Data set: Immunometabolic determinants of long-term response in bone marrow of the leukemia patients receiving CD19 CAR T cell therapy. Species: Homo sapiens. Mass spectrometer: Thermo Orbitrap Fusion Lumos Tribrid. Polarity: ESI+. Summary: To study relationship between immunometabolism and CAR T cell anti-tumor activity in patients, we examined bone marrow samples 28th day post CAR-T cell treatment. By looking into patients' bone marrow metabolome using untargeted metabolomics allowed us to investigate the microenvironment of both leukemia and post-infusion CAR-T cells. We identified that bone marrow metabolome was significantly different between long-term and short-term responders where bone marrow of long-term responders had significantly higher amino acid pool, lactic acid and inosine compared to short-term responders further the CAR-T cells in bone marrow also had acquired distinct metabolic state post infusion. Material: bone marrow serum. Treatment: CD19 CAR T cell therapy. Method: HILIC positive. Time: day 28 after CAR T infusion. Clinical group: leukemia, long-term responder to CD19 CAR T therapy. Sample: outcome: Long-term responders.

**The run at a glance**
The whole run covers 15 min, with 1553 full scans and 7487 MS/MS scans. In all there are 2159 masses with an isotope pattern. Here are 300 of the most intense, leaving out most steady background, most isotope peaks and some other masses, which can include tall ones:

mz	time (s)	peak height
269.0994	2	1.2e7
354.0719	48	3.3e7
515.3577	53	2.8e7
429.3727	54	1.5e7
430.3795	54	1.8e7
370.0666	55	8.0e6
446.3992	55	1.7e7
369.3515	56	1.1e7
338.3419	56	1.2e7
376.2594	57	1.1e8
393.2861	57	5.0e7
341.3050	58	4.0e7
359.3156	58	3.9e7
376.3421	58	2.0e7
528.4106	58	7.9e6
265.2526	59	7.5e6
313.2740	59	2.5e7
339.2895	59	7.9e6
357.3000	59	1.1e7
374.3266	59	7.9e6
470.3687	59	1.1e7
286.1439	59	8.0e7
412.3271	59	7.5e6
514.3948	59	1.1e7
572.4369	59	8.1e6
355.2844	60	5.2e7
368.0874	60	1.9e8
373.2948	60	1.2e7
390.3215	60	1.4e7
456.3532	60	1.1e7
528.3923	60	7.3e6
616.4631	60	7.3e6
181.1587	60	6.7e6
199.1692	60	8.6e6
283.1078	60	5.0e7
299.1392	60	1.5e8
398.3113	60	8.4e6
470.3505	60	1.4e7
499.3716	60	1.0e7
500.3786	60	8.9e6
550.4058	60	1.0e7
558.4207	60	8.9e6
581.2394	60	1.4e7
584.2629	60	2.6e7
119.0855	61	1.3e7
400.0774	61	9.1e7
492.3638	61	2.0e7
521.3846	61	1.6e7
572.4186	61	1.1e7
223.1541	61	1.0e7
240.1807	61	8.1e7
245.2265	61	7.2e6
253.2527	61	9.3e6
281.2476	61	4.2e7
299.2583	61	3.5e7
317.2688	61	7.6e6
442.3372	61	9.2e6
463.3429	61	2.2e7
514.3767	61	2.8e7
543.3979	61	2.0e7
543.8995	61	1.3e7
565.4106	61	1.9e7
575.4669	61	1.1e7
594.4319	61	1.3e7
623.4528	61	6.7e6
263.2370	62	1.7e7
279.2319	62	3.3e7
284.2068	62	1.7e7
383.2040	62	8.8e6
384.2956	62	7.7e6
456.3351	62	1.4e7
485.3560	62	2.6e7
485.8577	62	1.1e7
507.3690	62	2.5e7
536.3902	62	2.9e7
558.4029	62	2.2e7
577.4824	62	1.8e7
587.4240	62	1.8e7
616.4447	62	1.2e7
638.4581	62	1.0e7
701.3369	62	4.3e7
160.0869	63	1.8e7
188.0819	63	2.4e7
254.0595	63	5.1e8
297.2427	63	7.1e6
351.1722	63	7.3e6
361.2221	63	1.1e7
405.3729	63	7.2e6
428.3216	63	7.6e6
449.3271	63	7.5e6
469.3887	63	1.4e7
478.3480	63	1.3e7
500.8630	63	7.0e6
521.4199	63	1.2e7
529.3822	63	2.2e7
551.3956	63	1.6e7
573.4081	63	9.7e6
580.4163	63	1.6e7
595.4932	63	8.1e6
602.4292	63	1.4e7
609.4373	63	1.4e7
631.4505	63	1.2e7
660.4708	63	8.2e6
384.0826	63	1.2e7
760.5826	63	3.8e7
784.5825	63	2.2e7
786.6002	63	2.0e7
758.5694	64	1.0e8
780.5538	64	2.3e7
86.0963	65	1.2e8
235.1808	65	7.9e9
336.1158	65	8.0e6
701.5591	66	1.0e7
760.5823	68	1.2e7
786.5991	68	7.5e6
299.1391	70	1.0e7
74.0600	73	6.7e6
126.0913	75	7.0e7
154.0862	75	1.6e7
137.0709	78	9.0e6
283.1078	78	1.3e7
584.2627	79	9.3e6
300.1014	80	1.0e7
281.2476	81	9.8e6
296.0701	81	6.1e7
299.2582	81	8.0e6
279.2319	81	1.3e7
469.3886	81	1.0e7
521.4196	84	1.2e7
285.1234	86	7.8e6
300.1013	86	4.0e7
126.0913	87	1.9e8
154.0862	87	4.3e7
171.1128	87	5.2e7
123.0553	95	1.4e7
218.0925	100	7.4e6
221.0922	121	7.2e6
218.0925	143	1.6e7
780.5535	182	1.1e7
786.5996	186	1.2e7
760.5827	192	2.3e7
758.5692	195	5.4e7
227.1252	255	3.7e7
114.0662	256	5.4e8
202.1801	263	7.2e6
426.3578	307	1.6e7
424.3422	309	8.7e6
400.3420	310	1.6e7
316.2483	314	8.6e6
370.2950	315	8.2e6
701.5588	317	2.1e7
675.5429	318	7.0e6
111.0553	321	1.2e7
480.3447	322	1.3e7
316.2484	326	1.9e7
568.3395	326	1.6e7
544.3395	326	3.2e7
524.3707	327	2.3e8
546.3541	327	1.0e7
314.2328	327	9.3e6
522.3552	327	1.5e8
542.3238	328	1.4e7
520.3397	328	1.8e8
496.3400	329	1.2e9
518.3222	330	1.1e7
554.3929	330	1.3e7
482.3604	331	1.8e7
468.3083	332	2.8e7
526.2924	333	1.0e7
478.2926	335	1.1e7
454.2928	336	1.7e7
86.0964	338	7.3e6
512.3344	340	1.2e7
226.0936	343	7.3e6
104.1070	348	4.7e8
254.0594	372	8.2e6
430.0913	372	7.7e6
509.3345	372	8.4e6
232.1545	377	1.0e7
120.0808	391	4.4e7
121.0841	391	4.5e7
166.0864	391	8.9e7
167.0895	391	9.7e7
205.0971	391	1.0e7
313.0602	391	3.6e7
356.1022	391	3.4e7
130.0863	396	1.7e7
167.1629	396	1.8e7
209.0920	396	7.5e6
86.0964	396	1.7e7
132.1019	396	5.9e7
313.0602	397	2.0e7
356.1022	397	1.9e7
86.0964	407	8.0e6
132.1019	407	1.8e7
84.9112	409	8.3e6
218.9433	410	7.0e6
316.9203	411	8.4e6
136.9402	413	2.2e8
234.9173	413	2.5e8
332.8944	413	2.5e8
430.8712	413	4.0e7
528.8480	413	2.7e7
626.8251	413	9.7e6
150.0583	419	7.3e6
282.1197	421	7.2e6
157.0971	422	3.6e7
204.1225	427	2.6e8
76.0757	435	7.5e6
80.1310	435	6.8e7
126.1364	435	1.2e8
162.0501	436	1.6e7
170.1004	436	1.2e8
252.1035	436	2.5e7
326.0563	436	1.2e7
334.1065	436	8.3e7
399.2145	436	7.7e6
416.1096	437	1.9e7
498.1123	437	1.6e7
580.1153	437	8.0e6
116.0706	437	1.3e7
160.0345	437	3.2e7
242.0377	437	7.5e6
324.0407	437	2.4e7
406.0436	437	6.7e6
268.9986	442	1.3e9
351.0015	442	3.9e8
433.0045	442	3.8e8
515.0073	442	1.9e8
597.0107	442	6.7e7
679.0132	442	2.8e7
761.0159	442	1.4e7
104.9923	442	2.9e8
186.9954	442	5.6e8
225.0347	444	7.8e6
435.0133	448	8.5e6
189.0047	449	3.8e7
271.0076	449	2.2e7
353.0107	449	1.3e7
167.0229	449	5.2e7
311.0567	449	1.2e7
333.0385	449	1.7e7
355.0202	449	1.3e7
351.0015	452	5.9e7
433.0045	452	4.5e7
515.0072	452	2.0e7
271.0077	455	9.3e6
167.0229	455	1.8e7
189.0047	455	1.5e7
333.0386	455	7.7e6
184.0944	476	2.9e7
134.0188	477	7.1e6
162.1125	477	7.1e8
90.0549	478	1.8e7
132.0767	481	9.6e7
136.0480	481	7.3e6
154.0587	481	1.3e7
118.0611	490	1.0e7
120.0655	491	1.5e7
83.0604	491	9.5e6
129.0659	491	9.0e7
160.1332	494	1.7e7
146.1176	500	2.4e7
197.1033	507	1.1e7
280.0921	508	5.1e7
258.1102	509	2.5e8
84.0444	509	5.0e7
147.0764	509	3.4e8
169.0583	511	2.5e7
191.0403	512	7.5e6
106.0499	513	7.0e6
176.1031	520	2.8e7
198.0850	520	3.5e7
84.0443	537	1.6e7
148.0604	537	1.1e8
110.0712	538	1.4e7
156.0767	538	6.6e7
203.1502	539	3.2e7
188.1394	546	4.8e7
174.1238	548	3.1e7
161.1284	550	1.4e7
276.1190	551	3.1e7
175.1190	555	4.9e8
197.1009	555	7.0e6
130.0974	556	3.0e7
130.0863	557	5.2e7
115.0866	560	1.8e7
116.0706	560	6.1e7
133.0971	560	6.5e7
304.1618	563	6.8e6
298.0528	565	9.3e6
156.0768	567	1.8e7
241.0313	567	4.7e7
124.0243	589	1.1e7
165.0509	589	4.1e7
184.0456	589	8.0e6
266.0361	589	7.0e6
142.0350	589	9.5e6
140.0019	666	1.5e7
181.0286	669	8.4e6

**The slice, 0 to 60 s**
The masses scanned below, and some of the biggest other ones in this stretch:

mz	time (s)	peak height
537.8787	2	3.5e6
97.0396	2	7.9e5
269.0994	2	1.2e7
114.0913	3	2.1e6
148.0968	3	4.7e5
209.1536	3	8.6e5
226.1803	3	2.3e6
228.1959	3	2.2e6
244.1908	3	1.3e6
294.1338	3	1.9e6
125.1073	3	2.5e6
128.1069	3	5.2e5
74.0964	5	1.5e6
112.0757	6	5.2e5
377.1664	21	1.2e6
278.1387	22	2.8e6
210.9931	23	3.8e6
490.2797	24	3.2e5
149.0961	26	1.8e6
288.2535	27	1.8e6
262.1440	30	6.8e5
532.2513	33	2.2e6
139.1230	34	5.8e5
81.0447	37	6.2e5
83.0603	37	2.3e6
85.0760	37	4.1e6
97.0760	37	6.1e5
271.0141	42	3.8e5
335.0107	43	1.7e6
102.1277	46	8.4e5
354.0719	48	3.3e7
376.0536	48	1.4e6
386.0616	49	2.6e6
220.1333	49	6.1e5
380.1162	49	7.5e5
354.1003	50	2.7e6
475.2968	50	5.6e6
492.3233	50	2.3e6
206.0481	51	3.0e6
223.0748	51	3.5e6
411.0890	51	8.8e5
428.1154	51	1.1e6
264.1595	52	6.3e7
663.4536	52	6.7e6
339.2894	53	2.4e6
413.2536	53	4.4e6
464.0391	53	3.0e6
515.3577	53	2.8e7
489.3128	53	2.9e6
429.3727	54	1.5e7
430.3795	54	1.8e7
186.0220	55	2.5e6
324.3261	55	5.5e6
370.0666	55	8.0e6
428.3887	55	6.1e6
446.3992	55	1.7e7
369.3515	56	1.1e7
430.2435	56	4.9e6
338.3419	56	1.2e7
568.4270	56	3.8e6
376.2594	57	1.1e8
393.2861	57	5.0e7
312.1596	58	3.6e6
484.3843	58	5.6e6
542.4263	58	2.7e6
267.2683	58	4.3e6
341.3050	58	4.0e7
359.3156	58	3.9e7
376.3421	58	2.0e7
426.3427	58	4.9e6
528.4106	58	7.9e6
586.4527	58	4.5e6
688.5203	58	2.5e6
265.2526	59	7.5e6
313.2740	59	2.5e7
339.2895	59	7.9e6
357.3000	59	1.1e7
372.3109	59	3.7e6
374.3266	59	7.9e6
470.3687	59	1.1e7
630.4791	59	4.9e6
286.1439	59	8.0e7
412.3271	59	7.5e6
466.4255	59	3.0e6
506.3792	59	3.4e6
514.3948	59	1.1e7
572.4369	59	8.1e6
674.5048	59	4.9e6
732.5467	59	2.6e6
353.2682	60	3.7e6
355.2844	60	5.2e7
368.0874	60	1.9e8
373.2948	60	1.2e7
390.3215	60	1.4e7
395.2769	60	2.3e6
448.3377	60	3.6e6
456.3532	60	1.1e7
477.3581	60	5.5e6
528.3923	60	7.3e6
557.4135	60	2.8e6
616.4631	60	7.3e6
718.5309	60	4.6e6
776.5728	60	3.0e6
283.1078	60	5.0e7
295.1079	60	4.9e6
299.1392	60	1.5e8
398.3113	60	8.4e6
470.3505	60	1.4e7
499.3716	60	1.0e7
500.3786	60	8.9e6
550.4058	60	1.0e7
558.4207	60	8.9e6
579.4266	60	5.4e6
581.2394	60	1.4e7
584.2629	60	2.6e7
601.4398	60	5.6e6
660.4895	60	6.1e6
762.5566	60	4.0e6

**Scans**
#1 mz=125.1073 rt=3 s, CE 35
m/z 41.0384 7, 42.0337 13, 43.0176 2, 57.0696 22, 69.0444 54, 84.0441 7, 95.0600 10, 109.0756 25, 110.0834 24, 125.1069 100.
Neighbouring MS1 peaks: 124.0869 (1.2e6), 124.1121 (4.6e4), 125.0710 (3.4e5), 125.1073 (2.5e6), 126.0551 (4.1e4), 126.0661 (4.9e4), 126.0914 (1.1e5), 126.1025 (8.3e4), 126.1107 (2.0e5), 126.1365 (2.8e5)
The ion is C7H13N2+. Estimated probability 1.00.
Peak assignments: 125.1069: C7H13N2+ precursor | 109.0756: C6H9N2+ (loss of CH4) | 95.0600: C5H7N2+ (loss of C2H6) | 69.0444: C3H5N2+ (loss of C4H8) | 57.0696: C4H9+ (loss of C3H4N2) | 42.0337: C2H4N+ (loss of C5H9N) | 41.0384: C3H5+ (loss of C4H8N2)

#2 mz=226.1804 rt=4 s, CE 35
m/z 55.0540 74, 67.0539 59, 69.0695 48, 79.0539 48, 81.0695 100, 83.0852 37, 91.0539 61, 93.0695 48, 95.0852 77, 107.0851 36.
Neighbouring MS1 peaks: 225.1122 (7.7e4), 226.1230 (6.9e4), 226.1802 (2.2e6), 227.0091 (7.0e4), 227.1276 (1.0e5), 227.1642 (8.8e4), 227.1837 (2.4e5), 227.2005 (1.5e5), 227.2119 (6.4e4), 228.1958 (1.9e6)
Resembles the [M+H-H2O]+ spectrum of FA 13:1;O2 (m/z 227.1642); the precursor differs by +HN -O. That gives C13H24NO2+. Suggests O replaced by NH (such as acid to amide). The formula is firmer than the structure.
Peak assignments: 107.0851: C8H11+ | 95.0852: C7H11+ | 93.0695: C7H9+ | 83.0852: C6H11+ | 81.0695: C6H9+ | 79.0539: C6H7+ | 69.0695: C5H9+ | 67.0539: C5H7+ | 55.0540: C4H7+

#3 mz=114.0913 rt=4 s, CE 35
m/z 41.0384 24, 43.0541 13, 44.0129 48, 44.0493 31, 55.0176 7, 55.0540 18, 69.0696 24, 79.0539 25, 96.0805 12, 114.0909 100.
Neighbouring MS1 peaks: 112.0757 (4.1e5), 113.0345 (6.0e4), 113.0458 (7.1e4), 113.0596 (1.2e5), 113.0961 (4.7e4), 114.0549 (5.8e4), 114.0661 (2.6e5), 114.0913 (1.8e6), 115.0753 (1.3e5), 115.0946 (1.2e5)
The ion is C6H12NO+. Estimated probability 1.00.
Peak assignments: 114.0909: C6H12NO+ precursor | 96.0805: C6H10N+ (loss of H2O) | 79.0539: C6H7+ (loss of H2O + NH3) | 69.0696: C5H9+ (loss of CH3NO) | 55.0540: C4H7+ (loss of C2H5NO) | 55.0176: C3H3O+ (loss of C3H9N) | 44.0493: C2H6N+ (loss of C4H6O) | 44.0129: CH2NO+ (loss of C5H10) | 43.0541: C3H7+ (loss of C3H5NO) | 41.0384: C3H5+ (loss of C3H7NO)

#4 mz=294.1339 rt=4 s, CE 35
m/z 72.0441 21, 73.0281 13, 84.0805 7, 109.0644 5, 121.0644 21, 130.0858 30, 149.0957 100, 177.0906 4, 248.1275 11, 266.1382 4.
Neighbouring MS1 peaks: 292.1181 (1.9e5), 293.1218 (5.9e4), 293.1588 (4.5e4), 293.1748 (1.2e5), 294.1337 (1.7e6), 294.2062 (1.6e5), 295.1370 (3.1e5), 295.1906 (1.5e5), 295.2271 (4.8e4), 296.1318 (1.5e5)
Likely formula C15H19NO5 ([M+H]+, ion C15H20NO5+). Estimated probability 0.97.
Peak assignments: 248.1275: C14H18NO3+ (loss of CH2O2) | 149.0957: C10H13O+ | 130.0858: C6H12NO2+ | 121.0644: C8H9O+ | 109.0644: C7H9O+ | 84.0805: C5H10N+ | 73.0281: C3H5O2+ | 72.0441: C3H6NO+

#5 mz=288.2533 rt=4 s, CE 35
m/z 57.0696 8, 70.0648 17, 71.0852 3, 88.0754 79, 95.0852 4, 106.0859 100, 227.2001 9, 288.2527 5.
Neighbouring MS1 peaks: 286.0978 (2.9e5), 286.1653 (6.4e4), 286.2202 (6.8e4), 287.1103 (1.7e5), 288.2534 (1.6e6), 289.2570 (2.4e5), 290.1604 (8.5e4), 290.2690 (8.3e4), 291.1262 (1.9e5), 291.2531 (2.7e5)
Putatively Lauryl diethanolamide (C16H33NO3, [M+H]+): CCCCCCCCCCCC(=O)N(CCO)CCO Chain isomers are possible.
Peak assignments: 288.2527: C16H34NO3+ precursor | 227.2001: C14H27O2+ (loss of C2H7NO) | 106.0859: C4H12NO2+ | 95.0852: C7H11+ | 88.0754: C4H10NO+ | 71.0852: C5H11+ | 70.0648: C4H8N+ | 57.0696: C4H9+

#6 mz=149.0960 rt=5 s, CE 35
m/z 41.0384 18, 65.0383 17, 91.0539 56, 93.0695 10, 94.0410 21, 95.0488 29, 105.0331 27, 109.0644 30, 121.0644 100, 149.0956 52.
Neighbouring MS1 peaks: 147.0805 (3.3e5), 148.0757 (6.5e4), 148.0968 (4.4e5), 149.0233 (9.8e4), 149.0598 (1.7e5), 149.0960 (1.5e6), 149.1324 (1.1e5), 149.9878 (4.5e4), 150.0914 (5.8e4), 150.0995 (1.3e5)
The ion is C10H13O+. Estimated probability 1.00.
Peak assignments: 149.0956: C10H13O+ precursor | 121.0644: C8H9O+ (loss of C2H4) | 109.0644: C7H9O+ (loss of C3H4) | 105.0331: C7H5O+ (loss of C3H8) | 95.0488: C6H7O+ (loss of C4H6) | 94.0410: C6H6O+• | 93.0695: C7H9+ (loss of C3H4O) | 91.0539: C7H7+ (loss of C3H6O) | 65.0383: C5H5+ (loss of C5H8O) | 41.0384: C3H5+

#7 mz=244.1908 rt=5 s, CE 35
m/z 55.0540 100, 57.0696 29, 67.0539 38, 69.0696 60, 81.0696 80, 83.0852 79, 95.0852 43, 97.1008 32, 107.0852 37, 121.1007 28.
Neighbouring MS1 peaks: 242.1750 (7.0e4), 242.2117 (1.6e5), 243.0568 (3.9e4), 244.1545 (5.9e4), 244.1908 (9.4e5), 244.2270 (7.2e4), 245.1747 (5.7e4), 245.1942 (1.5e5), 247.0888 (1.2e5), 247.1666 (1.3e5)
Likely formula C13H25NO3 ([M+H]+, ion C13H26NO3+). Estimated probability 0.92.
Peak assignments: 121.1007: C9H13+ | 107.0852: C8H11+ | 97.1008: C7H13+ | 95.0852: C7H11+ | 83.0852: C6H11+ | 81.0696: C6H9+ | 69.0696: C5H9+ | 67.0539: C5H7+ | 57.0696: C4H9+ | 55.0540: C4H7+

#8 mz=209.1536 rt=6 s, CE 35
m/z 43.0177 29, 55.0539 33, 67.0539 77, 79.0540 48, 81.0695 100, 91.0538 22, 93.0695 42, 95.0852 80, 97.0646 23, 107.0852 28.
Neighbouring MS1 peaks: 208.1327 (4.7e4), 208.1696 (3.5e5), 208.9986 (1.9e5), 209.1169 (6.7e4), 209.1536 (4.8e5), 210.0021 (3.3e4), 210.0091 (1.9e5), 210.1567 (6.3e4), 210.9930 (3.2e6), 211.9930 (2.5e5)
The ion is C13H21O2+. Estimated probability 1.00.
Peak assignments: 107.0852: C8H11+ | 97.0646: C6H9O+ | 95.0852: C7H11+ | 93.0695: C7H9+ | 91.0538: C7H7+ | 81.0695: C6H9+ | 79.0540: C6H7+ | 67.0539: C5H7+ | 55.0539: C4H7+ | 43.0177: C2H3O+

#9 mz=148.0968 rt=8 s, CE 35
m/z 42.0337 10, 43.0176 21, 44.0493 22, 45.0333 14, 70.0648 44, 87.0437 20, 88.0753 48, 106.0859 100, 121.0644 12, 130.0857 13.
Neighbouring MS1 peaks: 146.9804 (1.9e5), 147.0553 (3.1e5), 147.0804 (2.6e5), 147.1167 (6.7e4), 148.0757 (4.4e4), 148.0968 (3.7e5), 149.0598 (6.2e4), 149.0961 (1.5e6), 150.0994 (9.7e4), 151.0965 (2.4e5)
The ion is C6H14NO3+. Estimated probability 1.00. Class: Carboxylic acids and derivatives.
Peak assignments: 130.0857: C6H12NO2+ (loss of H2O) | 106.0859: C4H12NO2+ (loss of C2H2O) | 88.0753: C4H10NO+ (loss of C2H4O2) | 87.0437: C4H7O2+ (loss of C2H7NO) | 70.0648: C4H8N+ (loss of C2H6O3) | 45.0333: C2H5O+ | 44.0493: C2H6N+ | 43.0176: C2H3O+ | 42.0337: C2H4N+

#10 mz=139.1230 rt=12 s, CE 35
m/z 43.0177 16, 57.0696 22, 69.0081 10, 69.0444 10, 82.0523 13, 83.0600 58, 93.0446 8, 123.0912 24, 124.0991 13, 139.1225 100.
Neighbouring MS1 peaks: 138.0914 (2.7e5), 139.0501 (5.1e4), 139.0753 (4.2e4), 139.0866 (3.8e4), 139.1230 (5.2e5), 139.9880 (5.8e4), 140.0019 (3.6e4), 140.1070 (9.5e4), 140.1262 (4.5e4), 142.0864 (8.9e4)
The ion is C8H15N2+. Estimated probability 0.99.
Peak assignments: 139.1225: C8H15N2+ precursor | 123.0912: C7H11N2+ (loss of CH4) | 83.0600: C4H7N2+ (loss of C4H8) | 69.0444: C3H5N2+ (loss of C5H10) | 57.0696: C4H9+ (loss of C4H6N2)

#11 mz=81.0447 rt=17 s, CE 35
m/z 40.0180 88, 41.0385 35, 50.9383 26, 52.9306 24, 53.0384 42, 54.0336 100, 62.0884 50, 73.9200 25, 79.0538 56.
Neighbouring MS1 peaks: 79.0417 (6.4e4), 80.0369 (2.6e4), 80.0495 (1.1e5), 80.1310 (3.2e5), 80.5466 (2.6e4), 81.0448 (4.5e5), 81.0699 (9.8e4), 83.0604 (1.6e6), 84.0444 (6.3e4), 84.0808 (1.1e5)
The ion is C4H5N2+. Estimated probability 1.00.
Peak assignments: 54.0336: C3H4N+ (loss of HCN) | 41.0385: C3H5+ (loss of CN2) | 40.0180: C2H2N+ (loss of C2H3N)

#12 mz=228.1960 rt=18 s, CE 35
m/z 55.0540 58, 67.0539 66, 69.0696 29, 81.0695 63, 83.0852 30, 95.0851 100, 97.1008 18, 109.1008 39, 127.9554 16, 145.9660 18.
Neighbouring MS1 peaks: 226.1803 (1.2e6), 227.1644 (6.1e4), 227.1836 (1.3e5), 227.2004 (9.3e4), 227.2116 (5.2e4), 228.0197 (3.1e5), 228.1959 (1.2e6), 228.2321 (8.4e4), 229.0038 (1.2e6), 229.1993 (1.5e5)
The ion is C13H26NO2+. Estimated probability 1.00.
Peak assignments: 109.1008: C8H13+ | 97.1008: C7H13+ | 95.0851: C7H11+ | 83.0852: C6H11+ | 81.0695: C6H9+ | 69.0696: C5H9+ | 67.0539: C5H7+ | 55.0540: C4H7+

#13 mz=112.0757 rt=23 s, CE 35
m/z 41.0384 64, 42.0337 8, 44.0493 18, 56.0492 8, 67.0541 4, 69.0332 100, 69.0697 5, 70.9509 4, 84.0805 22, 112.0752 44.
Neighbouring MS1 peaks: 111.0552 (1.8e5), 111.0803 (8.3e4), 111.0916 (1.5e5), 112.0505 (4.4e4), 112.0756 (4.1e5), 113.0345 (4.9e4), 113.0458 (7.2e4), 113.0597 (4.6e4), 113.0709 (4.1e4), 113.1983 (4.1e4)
The ion is C6H10NO+. Estimated probability 1.00.
Peak assignments: 112.0752: C6H10NO+ precursor | 84.0805: C5H10N+ (loss of CO) | 69.0697: C5H9+ (loss of HNCO) | 69.0332: C4H5O+ (loss of C2H5N) | 67.0541: C5H7+ (loss of CH3NO) | 56.0492: C3H6N+ (loss of C3H4O) | 44.0493: C2H6N+ (loss of C4H4O) | 42.0337: C2H4N+ (loss of C4H6O) | 41.0384: C3H5+ (loss of C3H5NO)

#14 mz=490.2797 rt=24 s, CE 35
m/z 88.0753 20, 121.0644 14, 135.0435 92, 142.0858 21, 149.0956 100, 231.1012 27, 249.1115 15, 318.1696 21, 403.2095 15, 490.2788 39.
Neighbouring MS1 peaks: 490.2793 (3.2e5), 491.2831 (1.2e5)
The ion is C27H40NO7+. Estimated probability 0.95.
Peak assignments: 490.2788: C27H40NO7+ precursor | 403.2095: C23H31O6+ (loss of C4H9NO) | 318.1696: C18H24NO4+ | 249.1115: C14H17O4+ | 231.1012: C14H15O3+ | 149.0956: C10H13O+ | 142.0858: C7H12NO2+ | 135.0435: C8H7O2+ | 121.0644: C8H9O+ | 88.0753: C4H10NO+

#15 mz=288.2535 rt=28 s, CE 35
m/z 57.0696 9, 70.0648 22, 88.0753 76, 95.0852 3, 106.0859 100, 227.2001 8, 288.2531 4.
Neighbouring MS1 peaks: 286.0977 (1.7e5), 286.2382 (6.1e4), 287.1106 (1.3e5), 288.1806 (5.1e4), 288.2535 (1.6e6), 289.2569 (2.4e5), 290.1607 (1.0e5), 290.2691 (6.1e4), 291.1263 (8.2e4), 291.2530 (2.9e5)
[M+H]+ of Lauryl diethanolamide (C16H33NO3); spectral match. CCCCCCCCCCCC(=O)N(CCO)CCO Branching and double-bond position are not determined by this spectrum.
Peak assignments: 288.2531: C16H34NO3+ precursor | 227.2001: C14H27O2+ (loss of C2H7NO) | 106.0859: C4H12NO2+ | 95.0852: C7H11+ | 88.0753: C4H10NO+ | 70.0648: C4H8N+ | 57.0696: C4H9+

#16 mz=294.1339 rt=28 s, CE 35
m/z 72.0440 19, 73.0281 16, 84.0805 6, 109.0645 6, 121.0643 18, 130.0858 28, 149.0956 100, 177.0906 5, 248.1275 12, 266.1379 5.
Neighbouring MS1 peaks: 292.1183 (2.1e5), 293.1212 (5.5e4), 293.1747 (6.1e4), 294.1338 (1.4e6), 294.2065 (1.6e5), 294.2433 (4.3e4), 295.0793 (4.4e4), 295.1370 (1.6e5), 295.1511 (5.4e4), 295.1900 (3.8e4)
Likely formula C15H19NO5 ([M+H]+, ion C15H20NO5+). Estimated probability 0.97.
Peak assignments: 266.1379: C14H20NO4+ (loss of CO) | 248.1275: C14H18NO3+ (loss of CH2O2) | 177.0906: C11H13O2+ | 149.0956: C10H13O+ | 130.0858: C6H12NO2+ | 121.0643: C8H9O+ | 109.0645: C7H9O+ | 84.0805: C5H10N+ | 73.0281: C3H5O2+ | 72.0440: C3H6NO+

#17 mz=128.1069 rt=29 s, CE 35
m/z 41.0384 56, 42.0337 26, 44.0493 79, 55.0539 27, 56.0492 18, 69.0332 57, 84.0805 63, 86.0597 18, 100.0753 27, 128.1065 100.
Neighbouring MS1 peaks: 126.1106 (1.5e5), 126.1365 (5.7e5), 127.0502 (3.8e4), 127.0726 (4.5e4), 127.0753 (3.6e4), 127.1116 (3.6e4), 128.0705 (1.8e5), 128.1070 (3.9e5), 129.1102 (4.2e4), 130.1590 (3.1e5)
The ion is C7H14NO+. Estimated probability 0.99.
Peak assignments: 128.1065: C7H14NO+ precursor | 100.0753: C5H10NO+ (loss of C2H4) | 86.0597: C4H8NO+ (loss of C3H6) | 84.0805: C5H10N+ (loss of C2H4O) | 69.0332: C4H5O+ (loss of C3H9N) | 56.0492: C3H6N+ (loss of C4H8O) | 55.0539: C4H7+ (loss of C3H7NO) | 44.0493: C2H6N+ (loss of C5H8O) | 42.0337: C2H4N+ (loss of C5H10O) | 41.0384: C3H5+ (loss of C4H9NO)
Ranked candidates for C7H14NO [M]+: 1,1-dimethylpyrrolidin-1-ium-2-carbaldehyde, C[N+]1(C)CCCC1C=O: 0.15 | 1-ethyl-1-methylpyrrolidin-1-ium-2-one, CC[N+]1(C)CCCC1=O: 0.04 | other: 0.81

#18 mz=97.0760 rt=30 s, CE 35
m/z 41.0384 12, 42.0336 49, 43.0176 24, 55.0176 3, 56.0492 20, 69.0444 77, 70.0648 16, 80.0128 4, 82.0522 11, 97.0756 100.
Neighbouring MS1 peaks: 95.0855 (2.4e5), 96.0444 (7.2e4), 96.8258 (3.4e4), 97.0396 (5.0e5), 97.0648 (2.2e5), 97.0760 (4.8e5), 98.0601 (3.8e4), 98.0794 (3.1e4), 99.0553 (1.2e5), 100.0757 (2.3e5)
Likely formula C5H8N2 ([M+H]+, ion C5H9N2+). Estimated probability 0.92.
Peak assignments: 97.0756: C5H9N2+ precursor | 70.0648: C4H8N+ (loss of HCN) | 69.0444: C3H5N2+ (loss of C2H4) | 56.0492: C3H6N+ (loss of C2H3N) | 42.0336: C2H4N+ (loss of C3H5N) | 41.0384: C3H5+ (loss of C2H4N2)

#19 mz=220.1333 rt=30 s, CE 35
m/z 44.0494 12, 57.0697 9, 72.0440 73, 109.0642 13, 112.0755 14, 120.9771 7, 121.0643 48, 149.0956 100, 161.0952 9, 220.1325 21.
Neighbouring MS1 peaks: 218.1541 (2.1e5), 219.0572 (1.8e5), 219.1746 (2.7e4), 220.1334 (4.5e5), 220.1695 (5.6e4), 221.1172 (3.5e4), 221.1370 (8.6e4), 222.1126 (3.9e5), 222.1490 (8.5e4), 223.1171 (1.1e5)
The ion is C13H18NO2+. Estimated probability 0.98.
Peak assignments: 220.1325: C13H18NO2+ precursor | 161.0952: C11H13O+ (loss of C2H5NO) | 149.0956: C10H13O+ (loss of C3H5NO) | 121.0643: C8H9O+ (loss of C5H9NO) | 112.0755: C6H10NO+ | 109.0642: C7H9O+ | 72.0440: C3H6NO+ | 57.0697: C4H9+ | 44.0494: C2H6N+

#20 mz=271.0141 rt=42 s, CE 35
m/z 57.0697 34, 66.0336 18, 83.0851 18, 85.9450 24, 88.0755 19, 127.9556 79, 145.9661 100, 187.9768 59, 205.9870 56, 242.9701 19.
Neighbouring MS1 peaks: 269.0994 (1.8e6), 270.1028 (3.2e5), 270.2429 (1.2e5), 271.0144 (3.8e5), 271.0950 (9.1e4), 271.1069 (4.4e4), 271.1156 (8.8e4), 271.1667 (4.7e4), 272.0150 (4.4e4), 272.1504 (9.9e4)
Reads as inorganic or metal-containing ion. Estimated probability 0.80.

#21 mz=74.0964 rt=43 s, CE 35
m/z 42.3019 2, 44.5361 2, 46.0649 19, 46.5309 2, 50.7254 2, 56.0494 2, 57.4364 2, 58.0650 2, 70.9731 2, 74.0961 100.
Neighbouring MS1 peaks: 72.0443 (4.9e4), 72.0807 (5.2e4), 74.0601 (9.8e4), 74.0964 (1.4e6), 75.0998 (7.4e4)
The ion is C4H12N+. Possibly formed in the source. Estimated probability 1.00.
Peak assignments: 74.0961: C4H12N+ precursor | 58.0650: C3H8N+ (loss of CH4) | 46.0649: C2H8N+ (loss of C2H4)

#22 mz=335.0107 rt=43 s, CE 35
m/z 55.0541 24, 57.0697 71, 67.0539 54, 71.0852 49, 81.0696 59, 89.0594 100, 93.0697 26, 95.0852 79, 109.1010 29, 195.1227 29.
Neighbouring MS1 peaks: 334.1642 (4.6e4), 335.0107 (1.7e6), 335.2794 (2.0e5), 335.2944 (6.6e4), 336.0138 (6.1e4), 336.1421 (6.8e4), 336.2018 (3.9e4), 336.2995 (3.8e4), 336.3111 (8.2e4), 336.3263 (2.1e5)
Small ions: 109.1010 C8H13+, 95.0852 C7H11+, 93.0697 C7H9+, 89.0594 C4H9O2+, 81.0696 C6H9+, 71.0852 C5H11+, 67.0539 C5H7+, 57.0697 C4H9+, 55.0541 C4H7+.

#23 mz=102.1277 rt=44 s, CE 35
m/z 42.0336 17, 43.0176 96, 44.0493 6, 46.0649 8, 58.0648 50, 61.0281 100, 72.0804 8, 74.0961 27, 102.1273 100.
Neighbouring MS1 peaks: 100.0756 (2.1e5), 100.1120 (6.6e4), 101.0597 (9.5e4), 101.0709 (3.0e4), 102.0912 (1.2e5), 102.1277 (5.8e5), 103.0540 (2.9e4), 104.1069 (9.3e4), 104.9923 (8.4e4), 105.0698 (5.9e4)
The ion is C6H16N+. Much of the strong signal is not assigned to this ion.

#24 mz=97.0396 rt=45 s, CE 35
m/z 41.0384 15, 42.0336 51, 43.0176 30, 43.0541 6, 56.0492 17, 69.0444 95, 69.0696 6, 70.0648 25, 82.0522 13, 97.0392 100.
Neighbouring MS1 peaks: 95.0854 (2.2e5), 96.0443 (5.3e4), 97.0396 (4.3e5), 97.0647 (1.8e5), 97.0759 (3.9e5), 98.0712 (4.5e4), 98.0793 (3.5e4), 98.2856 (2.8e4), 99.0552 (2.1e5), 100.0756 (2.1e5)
Likely formula C4H4N2O ([M+H]+, ion C4H5N2O+). Estimated probability 0.90. The spectrum may be mixed.
Peak assignments: 97.0392: C4H5N2O+ precursor | 69.0444: C3H5N2+ (loss of CO) | 43.0176: C2H3O+ (loss of C2H2N2) | 42.0336: C2H4N+ (loss of C2HNO) | 41.0384: C3H5+ (loss of CN2O)
Ranked candidates for C4H4N2O [M+H]+: 1H-imidazole-5-carbaldehyde, O=Cc1cnc[nH]1: 0.09 | Pyrimidone, Oc1ncccn1: 0.03 | other: 0.88

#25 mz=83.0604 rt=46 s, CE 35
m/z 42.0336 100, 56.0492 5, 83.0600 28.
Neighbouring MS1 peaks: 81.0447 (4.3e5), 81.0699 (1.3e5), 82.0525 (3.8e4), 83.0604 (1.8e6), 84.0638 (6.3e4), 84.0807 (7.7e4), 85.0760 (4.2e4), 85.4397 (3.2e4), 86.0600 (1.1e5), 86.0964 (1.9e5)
The ion is C4H7N2+. Estimated probability 0.99.
Peak assignments: 83.0600: C4H7N2+ precursor | 56.0492: C3H6N+ (loss of HCN) | 42.0336: C2H4N+ (loss of C2H3N)

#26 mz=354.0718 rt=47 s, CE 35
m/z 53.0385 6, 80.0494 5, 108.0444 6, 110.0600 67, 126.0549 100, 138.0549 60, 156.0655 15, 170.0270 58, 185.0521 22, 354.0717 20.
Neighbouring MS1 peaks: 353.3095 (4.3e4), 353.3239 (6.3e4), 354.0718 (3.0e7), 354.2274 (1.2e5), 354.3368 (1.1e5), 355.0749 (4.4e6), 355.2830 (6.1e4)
4'-O-Demethyl pantoprazole sulfide, COc1c(CSc2nc3ccc(OC(F)F)cc3[nH]2)[nH]ccc1=O or a close isomer (C15H13F2N3O3S, [M+H]+). Estimated probability 0.92.
Peak assignments: 354.0717: C15H14F2N3O3S+ precursor | 185.0521: C8H7F2N2O+ | 53.0385: C4H5+
Ranked candidates for C15H13F2N3O3S [M+H]+: 4'-O-Demethyl pantoprazole sulfide, COc1c(CSc2nc3ccc(OC(F)F)cc3[nH]2)[nH]ccc1=O: 0.35 | other: 0.65

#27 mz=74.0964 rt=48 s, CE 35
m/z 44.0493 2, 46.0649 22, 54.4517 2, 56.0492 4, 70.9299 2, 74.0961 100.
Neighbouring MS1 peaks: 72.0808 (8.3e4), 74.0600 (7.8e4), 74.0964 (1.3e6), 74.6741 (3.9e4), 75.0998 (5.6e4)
The ion is C4H12N+. Possibly formed in the source. Estimated probability 1.00.
Peak assignments: 74.0961: C4H12N+ precursor | 46.0649: C2H8N+ (loss of C2H4) | 44.0493: C2H6N+ (loss of C2H6)

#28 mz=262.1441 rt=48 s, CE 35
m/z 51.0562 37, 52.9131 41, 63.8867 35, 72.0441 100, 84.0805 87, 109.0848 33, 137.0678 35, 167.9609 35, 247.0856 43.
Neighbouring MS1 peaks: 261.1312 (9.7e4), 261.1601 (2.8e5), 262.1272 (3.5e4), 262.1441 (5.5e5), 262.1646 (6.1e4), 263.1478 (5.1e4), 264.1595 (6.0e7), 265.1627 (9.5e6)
Tentative composition C15H20NO3+. A better scan would help confirm this. Much of the strong signal is not assigned to this ion.

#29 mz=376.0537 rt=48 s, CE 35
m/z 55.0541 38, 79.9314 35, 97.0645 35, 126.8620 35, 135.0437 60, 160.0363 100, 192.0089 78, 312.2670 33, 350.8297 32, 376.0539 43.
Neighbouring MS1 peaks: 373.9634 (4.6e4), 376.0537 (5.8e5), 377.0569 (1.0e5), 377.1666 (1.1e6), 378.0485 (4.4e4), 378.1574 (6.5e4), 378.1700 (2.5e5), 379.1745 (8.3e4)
Appears at about the same time as scan 26, and together they fit one molecule, C15H13F2N3O3S, as [M+H]+ there and [M+Na]+ here. Likely 4'-O-Demethyl pantoprazole sulfide, COc1c(CSc2nc3ccc(OC(F)F)cc3[nH]2)[nH]ccc1=O (C15H13F2N3O3S, [M+Na]+). Another ion of the same compound would help confirm this. Estimated probability 0.71.
Peak assignments: 376.0539: C15H13F2N3NaO3S+ precursor | 160.0363: C7H7NNaO2+ | 135.0437: C8H7O2+ | 97.0645: C6H9O+ | 55.0541: C4H7+

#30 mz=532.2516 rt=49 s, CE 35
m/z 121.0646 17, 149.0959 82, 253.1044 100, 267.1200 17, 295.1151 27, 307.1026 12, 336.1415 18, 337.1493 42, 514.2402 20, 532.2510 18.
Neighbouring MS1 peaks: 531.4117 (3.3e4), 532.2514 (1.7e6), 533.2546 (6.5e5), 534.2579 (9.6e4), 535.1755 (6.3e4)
Neutral losses: H2O to 514.2402. Small ions: 149.0959 C10H13O+, 121.0646 C8H9O+.

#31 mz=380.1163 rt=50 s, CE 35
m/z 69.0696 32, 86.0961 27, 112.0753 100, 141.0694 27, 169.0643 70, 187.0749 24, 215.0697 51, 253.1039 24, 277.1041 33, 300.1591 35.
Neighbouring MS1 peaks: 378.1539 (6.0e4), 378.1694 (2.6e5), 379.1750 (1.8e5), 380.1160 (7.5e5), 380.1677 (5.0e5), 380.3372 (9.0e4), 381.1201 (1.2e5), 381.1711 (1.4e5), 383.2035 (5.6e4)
Tentative composition C18H22NO6S+. Estimated probability 0.72.
Peak assignments: 300.1591: C18H22NO3+ (loss of SO3) | 253.1039: C17H17S+ | 215.0697: C13H11O3+ | 187.0749: C12H11O2+ | 169.0643: C12H9O+ | 141.0694: C11H9+ | 112.0753: C6H10NO+ | 86.0961: C5H12N+ | 69.0696: C5H9+
Ranked candidates for C18H21NO6S [M+H]+: O=C(C=CC=CC=Cc1ccc(OS(=O)(=O)O)c(O)c1)N1CCCCC1 (in silico): 0.05 | O=C(C=CC=CC=Cc1ccc(O)c(OS(=O)(=O)O)c1)N1CCCCC1 (in silico): 0.05 | other: 0.90

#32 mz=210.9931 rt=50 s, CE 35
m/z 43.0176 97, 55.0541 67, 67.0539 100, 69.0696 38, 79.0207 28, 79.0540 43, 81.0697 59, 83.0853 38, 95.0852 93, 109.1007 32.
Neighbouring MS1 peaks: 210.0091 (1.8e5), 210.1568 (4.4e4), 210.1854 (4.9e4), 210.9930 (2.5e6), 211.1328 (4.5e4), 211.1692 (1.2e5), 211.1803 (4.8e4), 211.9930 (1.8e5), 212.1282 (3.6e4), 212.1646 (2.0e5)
Unassigned.

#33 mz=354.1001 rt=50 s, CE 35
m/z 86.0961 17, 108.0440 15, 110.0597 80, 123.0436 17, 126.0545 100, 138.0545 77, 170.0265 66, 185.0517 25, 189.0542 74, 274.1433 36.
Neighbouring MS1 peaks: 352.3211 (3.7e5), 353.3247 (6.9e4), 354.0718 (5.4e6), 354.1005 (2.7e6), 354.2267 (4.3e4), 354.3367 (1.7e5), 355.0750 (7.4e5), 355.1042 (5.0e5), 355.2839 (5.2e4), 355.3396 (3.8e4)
Likely formula C16H19NO6S ([M+H]+, ion C16H20NO6S+). A better scan would help confirm this. Estimated probability 0.93. The spectrum may be mixed.
Peak assignments: 274.1433: C16H20NO3+ (loss of SO3) | 189.0542: C11H9O3+ | 170.0265: C7H8NO2S+ | 138.0545: C7H8NO2+ | 126.0545: C6H8NO2+ | 123.0436: C7H7O2+ | 110.0597: C6H8NO+ | 108.0440: C6H6NO+ | 86.0961: C5H12N+
Ranked candidates for C16H19NO6S [M+H]+: O=C(C=CC=Cc1ccc(O)c(OS(=O)(=O)O)c1)N1CCCCC1 (in silico): 0.08 | O=C(C=CC=Cc1ccc(OS(=O)(=O)O)c(O)c1)N1CCCCC1 (in silico): 0.06 | other: 0.86

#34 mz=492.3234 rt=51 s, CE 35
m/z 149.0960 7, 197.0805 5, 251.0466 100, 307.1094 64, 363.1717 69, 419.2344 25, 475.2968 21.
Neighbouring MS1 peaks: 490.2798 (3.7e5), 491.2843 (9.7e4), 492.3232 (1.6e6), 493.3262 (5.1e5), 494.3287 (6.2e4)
Likely bis(2,4-ditert-butylphenyl) hydrogen phosphate, CC(C)(C)c1ccc(OP(=O)(O)Oc2ccc(C(C)(C)C)cc2C(C)(C)C)c(C(C)(C)C)c1 (C28H43O4P, [M+NH4]+). Estimated probability 0.71.
Peak assignments: 475.2968: C28H44O4P+ (loss of NH3) | 419.2344: C24H36O4P+ (loss of C4H11N) | 363.1717: C20H28O4P+ | 251.0466: C12H12O4P+ | 149.0960: C10H13O+
Ranked candidates for C28H43O4P [M+NH4]+: bis(2,4-ditert-butylphenyl) hydrogen phosphate, CC(C)(C)c1ccc(OP(=O)(O)Oc2ccc(C(C)(C)C)cc2C(C)(C)C)c(C(C)(C)C)c1: 0.71 | other: 0.29

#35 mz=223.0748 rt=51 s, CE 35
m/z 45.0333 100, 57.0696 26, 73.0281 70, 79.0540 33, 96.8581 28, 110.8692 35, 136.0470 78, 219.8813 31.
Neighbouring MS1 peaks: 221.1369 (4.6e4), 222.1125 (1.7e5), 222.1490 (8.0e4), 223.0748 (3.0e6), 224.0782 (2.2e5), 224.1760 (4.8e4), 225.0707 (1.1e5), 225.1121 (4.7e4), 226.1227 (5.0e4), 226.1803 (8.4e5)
Likely formula C7H14N2O4S ([M+H]+, ion C7H15N2O4S+). A better scan would help confirm this. Estimated probability 0.73.
Peak assignments: 79.0540: C6H7+ | 73.0281: C3H5O2+ | 57.0696: C4H9+ | 45.0333: C2H5O+

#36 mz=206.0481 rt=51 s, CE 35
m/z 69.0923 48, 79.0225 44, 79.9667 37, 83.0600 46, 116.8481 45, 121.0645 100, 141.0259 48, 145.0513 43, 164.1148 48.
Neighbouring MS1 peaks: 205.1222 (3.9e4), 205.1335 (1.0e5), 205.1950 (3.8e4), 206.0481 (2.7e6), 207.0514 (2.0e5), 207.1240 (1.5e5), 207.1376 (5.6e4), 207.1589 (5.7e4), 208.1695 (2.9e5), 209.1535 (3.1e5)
Tentative composition C7H12NO4S+. Another ion of the same compound would help confirm this. Much of the strong signal is not assigned to this ion.

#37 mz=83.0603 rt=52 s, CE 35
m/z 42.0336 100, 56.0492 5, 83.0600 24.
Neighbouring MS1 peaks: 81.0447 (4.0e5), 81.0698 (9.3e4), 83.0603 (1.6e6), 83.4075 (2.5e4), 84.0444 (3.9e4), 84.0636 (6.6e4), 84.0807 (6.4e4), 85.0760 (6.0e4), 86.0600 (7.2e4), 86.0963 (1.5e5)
The ion is C4H7N2+. Estimated probability 0.99.
Peak assignments: 83.0600: C4H7N2+ precursor | 56.0492: C3H6N+ (loss of HCN) | 42.0336: C2H4N+ (loss of C2H3N)

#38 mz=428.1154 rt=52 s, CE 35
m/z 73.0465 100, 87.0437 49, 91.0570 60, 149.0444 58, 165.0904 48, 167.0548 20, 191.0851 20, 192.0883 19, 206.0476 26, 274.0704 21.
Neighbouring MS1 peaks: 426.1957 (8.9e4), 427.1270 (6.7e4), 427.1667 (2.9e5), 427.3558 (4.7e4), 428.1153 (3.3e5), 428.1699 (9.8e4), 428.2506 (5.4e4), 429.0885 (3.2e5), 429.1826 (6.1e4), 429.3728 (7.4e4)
Small ions: 165.0904 C10H13O2+, 149.0444 C5H9O5+, 87.0437 C4H7O2+.

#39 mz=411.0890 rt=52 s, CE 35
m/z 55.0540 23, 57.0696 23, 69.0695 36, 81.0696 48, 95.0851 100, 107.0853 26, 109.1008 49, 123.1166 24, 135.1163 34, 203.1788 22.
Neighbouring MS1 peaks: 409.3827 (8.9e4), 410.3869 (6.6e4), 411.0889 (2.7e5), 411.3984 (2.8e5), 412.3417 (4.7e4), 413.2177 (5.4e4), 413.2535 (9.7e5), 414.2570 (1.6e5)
Small ions: 135.1163 C10H15+, 123.1166 C9H15+, 109.1008 C8H13+, 107.0853 C8H11+, 95.0851 C7H11+, 81.0696 C6H9+, 69.0695 C5H9+, 57.0696 C4H9+, 55.0540 C4H7+. Ranked ion formulas (unconfirmed): C16H20NaO11+, score 0.13; C25H16ClN2O2+, score 0.11. The spectrum may be mixed.

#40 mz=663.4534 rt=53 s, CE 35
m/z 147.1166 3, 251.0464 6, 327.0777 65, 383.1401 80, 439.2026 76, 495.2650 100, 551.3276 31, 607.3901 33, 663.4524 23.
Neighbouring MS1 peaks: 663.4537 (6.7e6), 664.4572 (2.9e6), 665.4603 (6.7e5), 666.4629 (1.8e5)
Likely Tris(2,4-di-tert-butylphenyl)phosphate, CC(C)(C)c1ccc(OP(=O)(Oc2ccc(C(C)(C)C)cc2C(C)(C)C)Oc2ccc(C(C)(C)C)cc2C(C)(C)C)c(C(C)(C)C)c1 or a close isomer (C42H63O4P, [M+H]+). Estimated probability 0.79. Class: Organic phosphoric acids and derivatives.
Peak assignments: 663.4524: C42H64O4P+ precursor | 607.3901: C38H56O4P+ (loss of C4H8) | 551.3276: C34H48O4P+ | 495.2650: C30H40O4P+ | 439.2026: C26H32O4P+ | 383.1401: C22H24O4P+ | 327.0777: C18H16O4P+ | 251.0464: C12H12O4P+
Ranked candidates for C42H63O4P [M+H]+: Tris(2,4-di-tert-butylphenyl)phosphate, CC(C)(C)c1ccc(OP(=O)(Oc2ccc(C(C)(C)C)cc2C(C)(C)C)Oc2ccc(C(C)(C)C)cc2C(C)(C)C)c(C(C)(C)C)c1: 0.31 | tris(3,5-ditert-butylphenyl) phosphate, CC(C)(C)c1cc(OP(=O)(Oc2cc(C(C)(C)C)cc(C(C)(C)C)c2)Oc2cc(C(C)(C)C)cc(C(C)(C)C)c2)cc(C(C)(C)C)c1: 0.05 | tris[2-(2,4,4-trimethylpentan-2-yl)phenyl] phosphate, CC(C)(C)CC(C)(C)c1ccccc1OP(=O)(Oc1ccccc1C(C)(C)CC(C)(C)C)Oc1ccccc1C(C)(C)CC(C)(C)C: 0.05 | other: 0.59

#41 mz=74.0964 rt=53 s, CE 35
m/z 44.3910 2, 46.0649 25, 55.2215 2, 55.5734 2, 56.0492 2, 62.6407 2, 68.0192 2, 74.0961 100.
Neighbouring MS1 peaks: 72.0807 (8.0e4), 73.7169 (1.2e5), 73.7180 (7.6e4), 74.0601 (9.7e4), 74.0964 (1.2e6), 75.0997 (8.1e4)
The ion is C4H12N+. Possibly formed in the source. Estimated probability 1.00.
Peak assignments: 74.0961: C4H12N+ precursor | 46.0649: C2H8N+ (loss of C2H4)

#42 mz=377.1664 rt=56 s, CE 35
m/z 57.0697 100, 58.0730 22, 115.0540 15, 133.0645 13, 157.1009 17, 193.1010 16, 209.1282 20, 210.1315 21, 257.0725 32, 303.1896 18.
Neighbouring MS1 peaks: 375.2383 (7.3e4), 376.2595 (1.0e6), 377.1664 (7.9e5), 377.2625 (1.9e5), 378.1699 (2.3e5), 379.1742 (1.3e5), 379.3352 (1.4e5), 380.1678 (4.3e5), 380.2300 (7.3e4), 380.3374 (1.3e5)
Tentative composition C24H26O2P+. A better scan would help confirm this.

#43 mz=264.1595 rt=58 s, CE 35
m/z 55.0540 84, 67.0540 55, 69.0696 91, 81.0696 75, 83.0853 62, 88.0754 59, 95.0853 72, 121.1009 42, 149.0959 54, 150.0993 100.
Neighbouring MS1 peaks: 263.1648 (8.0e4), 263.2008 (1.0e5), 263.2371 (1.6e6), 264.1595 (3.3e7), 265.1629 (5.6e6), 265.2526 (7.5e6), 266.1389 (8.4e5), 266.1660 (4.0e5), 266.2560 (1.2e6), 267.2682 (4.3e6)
Likely formula C15H21NO3 ([M+H]+, ion C15H22NO3+). A better scan would help confirm this. Estimated probability 0.89.
Peak assignments: 149.0959: C10H13O+ | 121.1009: C9H13+ | 95.0853: C7H11+ | 88.0754: C4H10NO+ | 83.0853: C6H11+ | 81.0696: C6H9+ | 69.0696: C5H9+ | 67.0540: C5H7+ | 55.0540: C4H7+
Ranked candidates for C15H21NO3 [M+H]+: 1-(4-methoxyphenyl)-2-methyl-2-morpholin-4-ylpropan-1-one, COc1ccc(C(=O)C(C)(C)N2CCOCC2)cc1: 0.22 | 1-(3-methoxyphenyl)-2-methyl-2-morpholin-4-ylpropan-1-one, COc1cccc(C(=O)C(C)(C)N2CCOCC2)c1: 0.04 | 2-(4-methoxyphenyl)-2-methyl-1-morpholin-4-ylpropan-1-one, COc1ccc(C(C)(C)C(=O)N2CCOCC2)cc1: 0.03 | other: 0.71

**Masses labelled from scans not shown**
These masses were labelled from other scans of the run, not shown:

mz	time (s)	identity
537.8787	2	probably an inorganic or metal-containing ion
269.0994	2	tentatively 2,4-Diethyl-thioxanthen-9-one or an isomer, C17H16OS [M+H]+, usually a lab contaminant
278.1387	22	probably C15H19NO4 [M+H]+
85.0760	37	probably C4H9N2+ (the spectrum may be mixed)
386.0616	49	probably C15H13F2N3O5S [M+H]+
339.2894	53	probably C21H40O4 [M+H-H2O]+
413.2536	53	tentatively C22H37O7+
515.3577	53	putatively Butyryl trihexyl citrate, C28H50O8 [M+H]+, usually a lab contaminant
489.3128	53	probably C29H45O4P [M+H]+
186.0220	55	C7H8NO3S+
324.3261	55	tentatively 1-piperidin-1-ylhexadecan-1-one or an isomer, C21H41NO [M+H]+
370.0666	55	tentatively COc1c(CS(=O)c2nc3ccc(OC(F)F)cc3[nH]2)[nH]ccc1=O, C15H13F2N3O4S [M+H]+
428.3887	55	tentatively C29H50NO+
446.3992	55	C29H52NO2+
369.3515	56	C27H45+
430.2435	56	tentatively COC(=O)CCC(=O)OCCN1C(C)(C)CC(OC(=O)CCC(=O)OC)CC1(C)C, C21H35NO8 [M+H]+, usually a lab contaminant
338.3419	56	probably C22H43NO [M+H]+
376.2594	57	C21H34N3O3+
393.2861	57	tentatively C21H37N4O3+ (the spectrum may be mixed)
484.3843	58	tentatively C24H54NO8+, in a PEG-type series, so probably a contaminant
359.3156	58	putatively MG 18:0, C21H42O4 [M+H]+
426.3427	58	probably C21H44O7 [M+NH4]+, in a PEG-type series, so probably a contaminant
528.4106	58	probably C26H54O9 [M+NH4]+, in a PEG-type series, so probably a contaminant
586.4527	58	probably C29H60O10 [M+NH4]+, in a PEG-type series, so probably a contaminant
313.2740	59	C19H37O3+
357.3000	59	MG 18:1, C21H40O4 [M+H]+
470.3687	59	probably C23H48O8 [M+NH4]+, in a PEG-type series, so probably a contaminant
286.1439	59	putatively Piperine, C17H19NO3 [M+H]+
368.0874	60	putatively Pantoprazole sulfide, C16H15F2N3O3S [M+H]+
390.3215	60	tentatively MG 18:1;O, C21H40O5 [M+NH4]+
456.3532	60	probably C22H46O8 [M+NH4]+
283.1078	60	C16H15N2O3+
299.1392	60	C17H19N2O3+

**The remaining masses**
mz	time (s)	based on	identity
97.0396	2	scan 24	probably C4H4N2O [M+H]+ (the spectrum may be mixed)
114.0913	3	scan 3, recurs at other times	C6H12NO+ (perhaps background, or a peak's tail)
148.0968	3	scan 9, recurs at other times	C6H14NO3+ (perhaps background, or a peak's tail)
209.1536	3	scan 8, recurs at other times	C13H21O2+ (perhaps background, or a peak's tail)
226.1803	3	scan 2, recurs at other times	C13H24NO2+ (perhaps background, or a peak's tail)
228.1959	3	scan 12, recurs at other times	C13H26NO2+ (perhaps background, or a peak's tail)
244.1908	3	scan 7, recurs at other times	probably C13H25NO3 [M+H]+ (perhaps background, or a peak's tail)
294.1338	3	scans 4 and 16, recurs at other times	probably C15H19NO5 [M+H]+ (perhaps background, or a peak's tail)
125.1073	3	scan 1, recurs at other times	C7H13N2+ (perhaps background, or a peak's tail)
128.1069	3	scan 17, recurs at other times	C7H14NO+ (perhaps background, or a peak's tail)
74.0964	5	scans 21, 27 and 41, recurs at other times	C4H12N+ (perhaps background, or a peak's tail)
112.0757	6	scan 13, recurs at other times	C6H10NO+ (perhaps background, or a peak's tail)
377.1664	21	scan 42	tentatively C24H26O2P+
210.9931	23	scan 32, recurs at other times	not assigned (perhaps background, or a peak's tail)
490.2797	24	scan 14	C27H40NO7+
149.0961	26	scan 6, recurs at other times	C10H13O+ (perhaps background, or a peak's tail)
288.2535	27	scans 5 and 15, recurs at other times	putatively Lauryl diethanolamide or an isomer, C16H33NO3 [M+H]+, usually a lab contaminant (perhaps background, or a peak's tail)
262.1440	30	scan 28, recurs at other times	tentatively C15H20NO3+ (the spectrum may be mixed) (perhaps background, or a peak's tail)
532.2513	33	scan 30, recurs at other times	not assigned (perhaps background, or a peak's tail)
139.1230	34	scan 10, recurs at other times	C8H15N2+ (perhaps background, or a peak's tail)
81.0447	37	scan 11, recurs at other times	C4H5N2+ (perhaps background, or a peak's tail)
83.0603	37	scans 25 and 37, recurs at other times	C4H7N2+ (perhaps background, or a peak's tail)
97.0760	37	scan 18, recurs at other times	probably C5H8N2 [M+H]+ (perhaps background, or a peak's tail)
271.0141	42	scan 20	probably an inorganic or metal-containing ion
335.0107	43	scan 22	not assigned
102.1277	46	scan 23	probably C6H16N+ (the spectrum may be mixed)
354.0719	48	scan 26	4'-O-Demethyl pantoprazole sulfide or an isomer, C15H13F2N3O3S [M+H]+
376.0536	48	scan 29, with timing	probably [M+Na]+ of the molecule that gives 354.0719 (4'-O-Demethyl pantoprazole sulfide or an isomer)
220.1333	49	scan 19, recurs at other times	C13H18NO2+ (perhaps background, or a peak's tail)
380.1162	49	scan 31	tentatively C18H22NO6S+
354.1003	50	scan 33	probably C16H19NO6S [M+H]+ (the spectrum may be mixed)
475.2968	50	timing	probably [M+H]+ of the molecule that gives 492.3233 (C28H43O4P), usually a lab contaminant
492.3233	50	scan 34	likely bis(2,4-ditert-butylphenyl) hydrogen phosphate, C28H43O4P [M+NH4]+, usually a lab contaminant
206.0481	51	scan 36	tentatively C7H12NO4S+ (the spectrum may be mixed)
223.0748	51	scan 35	probably C7H14N2O4S [M+H]+
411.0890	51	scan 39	not assigned
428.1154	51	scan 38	not assigned
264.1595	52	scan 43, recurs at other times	probably C15H21NO3 [M+H]+ (perhaps background, or a peak's tail)
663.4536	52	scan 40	likely Tris(2,4-di-tert-butylphenyl)phosphate or an isomer, C42H63O4P [M+H]+, usually a lab contaminant
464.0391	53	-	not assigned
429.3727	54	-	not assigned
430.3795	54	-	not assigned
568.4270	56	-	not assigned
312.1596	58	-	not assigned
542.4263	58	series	probably a PEG-type polymer or detergent, in a series with steps of C2H4O
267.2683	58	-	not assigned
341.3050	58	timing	probably [M+H-H2O]+ of the molecule that gives 359.3156 (putatively MG 18:0)
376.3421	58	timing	probably [M+NH4]+ of the molecule that gives 359.3156 (putatively MG 18:0)
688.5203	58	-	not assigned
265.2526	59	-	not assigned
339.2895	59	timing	probably [M+H-H2O]+ of the molecule that gives 357.3000 (MG 18:1)
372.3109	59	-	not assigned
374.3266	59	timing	probably [M+NH4]+ of the molecule that gives 357.3000 (MG 18:1)
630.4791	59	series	probably a PEG-type polymer or detergent, in a series with steps of C2H4O
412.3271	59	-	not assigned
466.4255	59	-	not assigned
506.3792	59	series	probably a PEG-type polymer or detergent, in a series with steps of C2H4O
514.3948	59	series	probably a PEG-type polymer or detergent, in a series with steps of C2H4O
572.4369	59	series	probably a PEG-type polymer or detergent, in a series with steps of C2H4O
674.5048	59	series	probably a PEG-type polymer or detergent, in a series with steps of C2H4O
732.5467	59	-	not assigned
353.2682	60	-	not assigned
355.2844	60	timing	probably [M+H-H2O]+ of the molecule that gives 390.3215 (tentatively MG 18:1;O)
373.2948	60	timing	probably [M+H]+ of the molecule that gives 390.3215 (tentatively MG 18:1;O)
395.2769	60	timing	probably [M+Na]+ of the molecule that gives 390.3215 (tentatively MG 18:1;O)
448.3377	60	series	probably a PEG-type polymer or detergent, in a series with steps of C2H4O
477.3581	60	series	probably a PEG-type polymer or detergent, in a series with steps of C2H4O
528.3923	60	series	probably a PEG-type polymer or detergent, in a series with steps of C2H4O
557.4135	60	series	probably a PEG-type polymer or detergent, in a series with steps of C2H4O
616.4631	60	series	probably a PEG-type polymer or detergent, in a series with steps of C2H4O
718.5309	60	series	probably a PEG-type polymer or detergent, in a series with steps of C2H4O
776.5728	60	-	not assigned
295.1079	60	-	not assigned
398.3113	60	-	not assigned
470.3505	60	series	probably a PEG-type polymer or detergent, in a series with steps of C2H4O
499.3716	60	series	probably a PEG-type polymer or detergent, in a series with steps of C2H4O
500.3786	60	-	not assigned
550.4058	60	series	probably a PEG-type polymer or detergent, in a series with steps of C2H4O
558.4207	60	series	probably a PEG-type polymer or detergent, in a series with steps of C2H4O
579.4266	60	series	probably a PEG-type polymer or detergent, in a series with steps of C2H4O
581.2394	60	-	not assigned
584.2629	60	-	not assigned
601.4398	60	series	probably a PEG-type polymer or detergent, in a series with steps of C2H4O
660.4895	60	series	probably a PEG-type polymer or detergent, in a series with steps of C2H4O
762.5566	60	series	probably a PEG-type polymer or detergent, in a series with steps of C2H4O

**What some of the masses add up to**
- At 48 s, 2 masses probably come from one molecule, 4'-O-Demethyl pantoprazole sulfide or an isomer (C15H13F2N3O3S): 354.0719 [M+H]+ and 376.0536 [M+Na]+.
- At 50 s, 2 masses probably come from one molecule, likely bis(2,4-ditert-butylphenyl) hydrogen phosphate (C28H43O4P), usually a lab contaminant: 492.3233 [M+NH4]+ and 475.2968 [M+H]+.
- At 58 s, 3 masses probably come from one molecule, putatively MG 18:0 (C21H42O4): 359.3156 [M+H]+, 376.3421 [M+NH4]+ and 341.3050 [M+H-H2O]+.
- At 59 s, 3 masses probably come from one molecule, MG 18:1 (C21H40O4): 357.3000 [M+H]+, 374.3266 [M+NH4]+ and 339.2895 [M+H-H2O]+.
- At 60 s, 4 masses probably come from one molecule, tentatively MG 18:1;O (C21H40O5): 390.3215 [M+NH4]+, 373.2948 [M+H]+, 395.2769 [M+Na]+ and 355.2844 [M+H-H2O]+.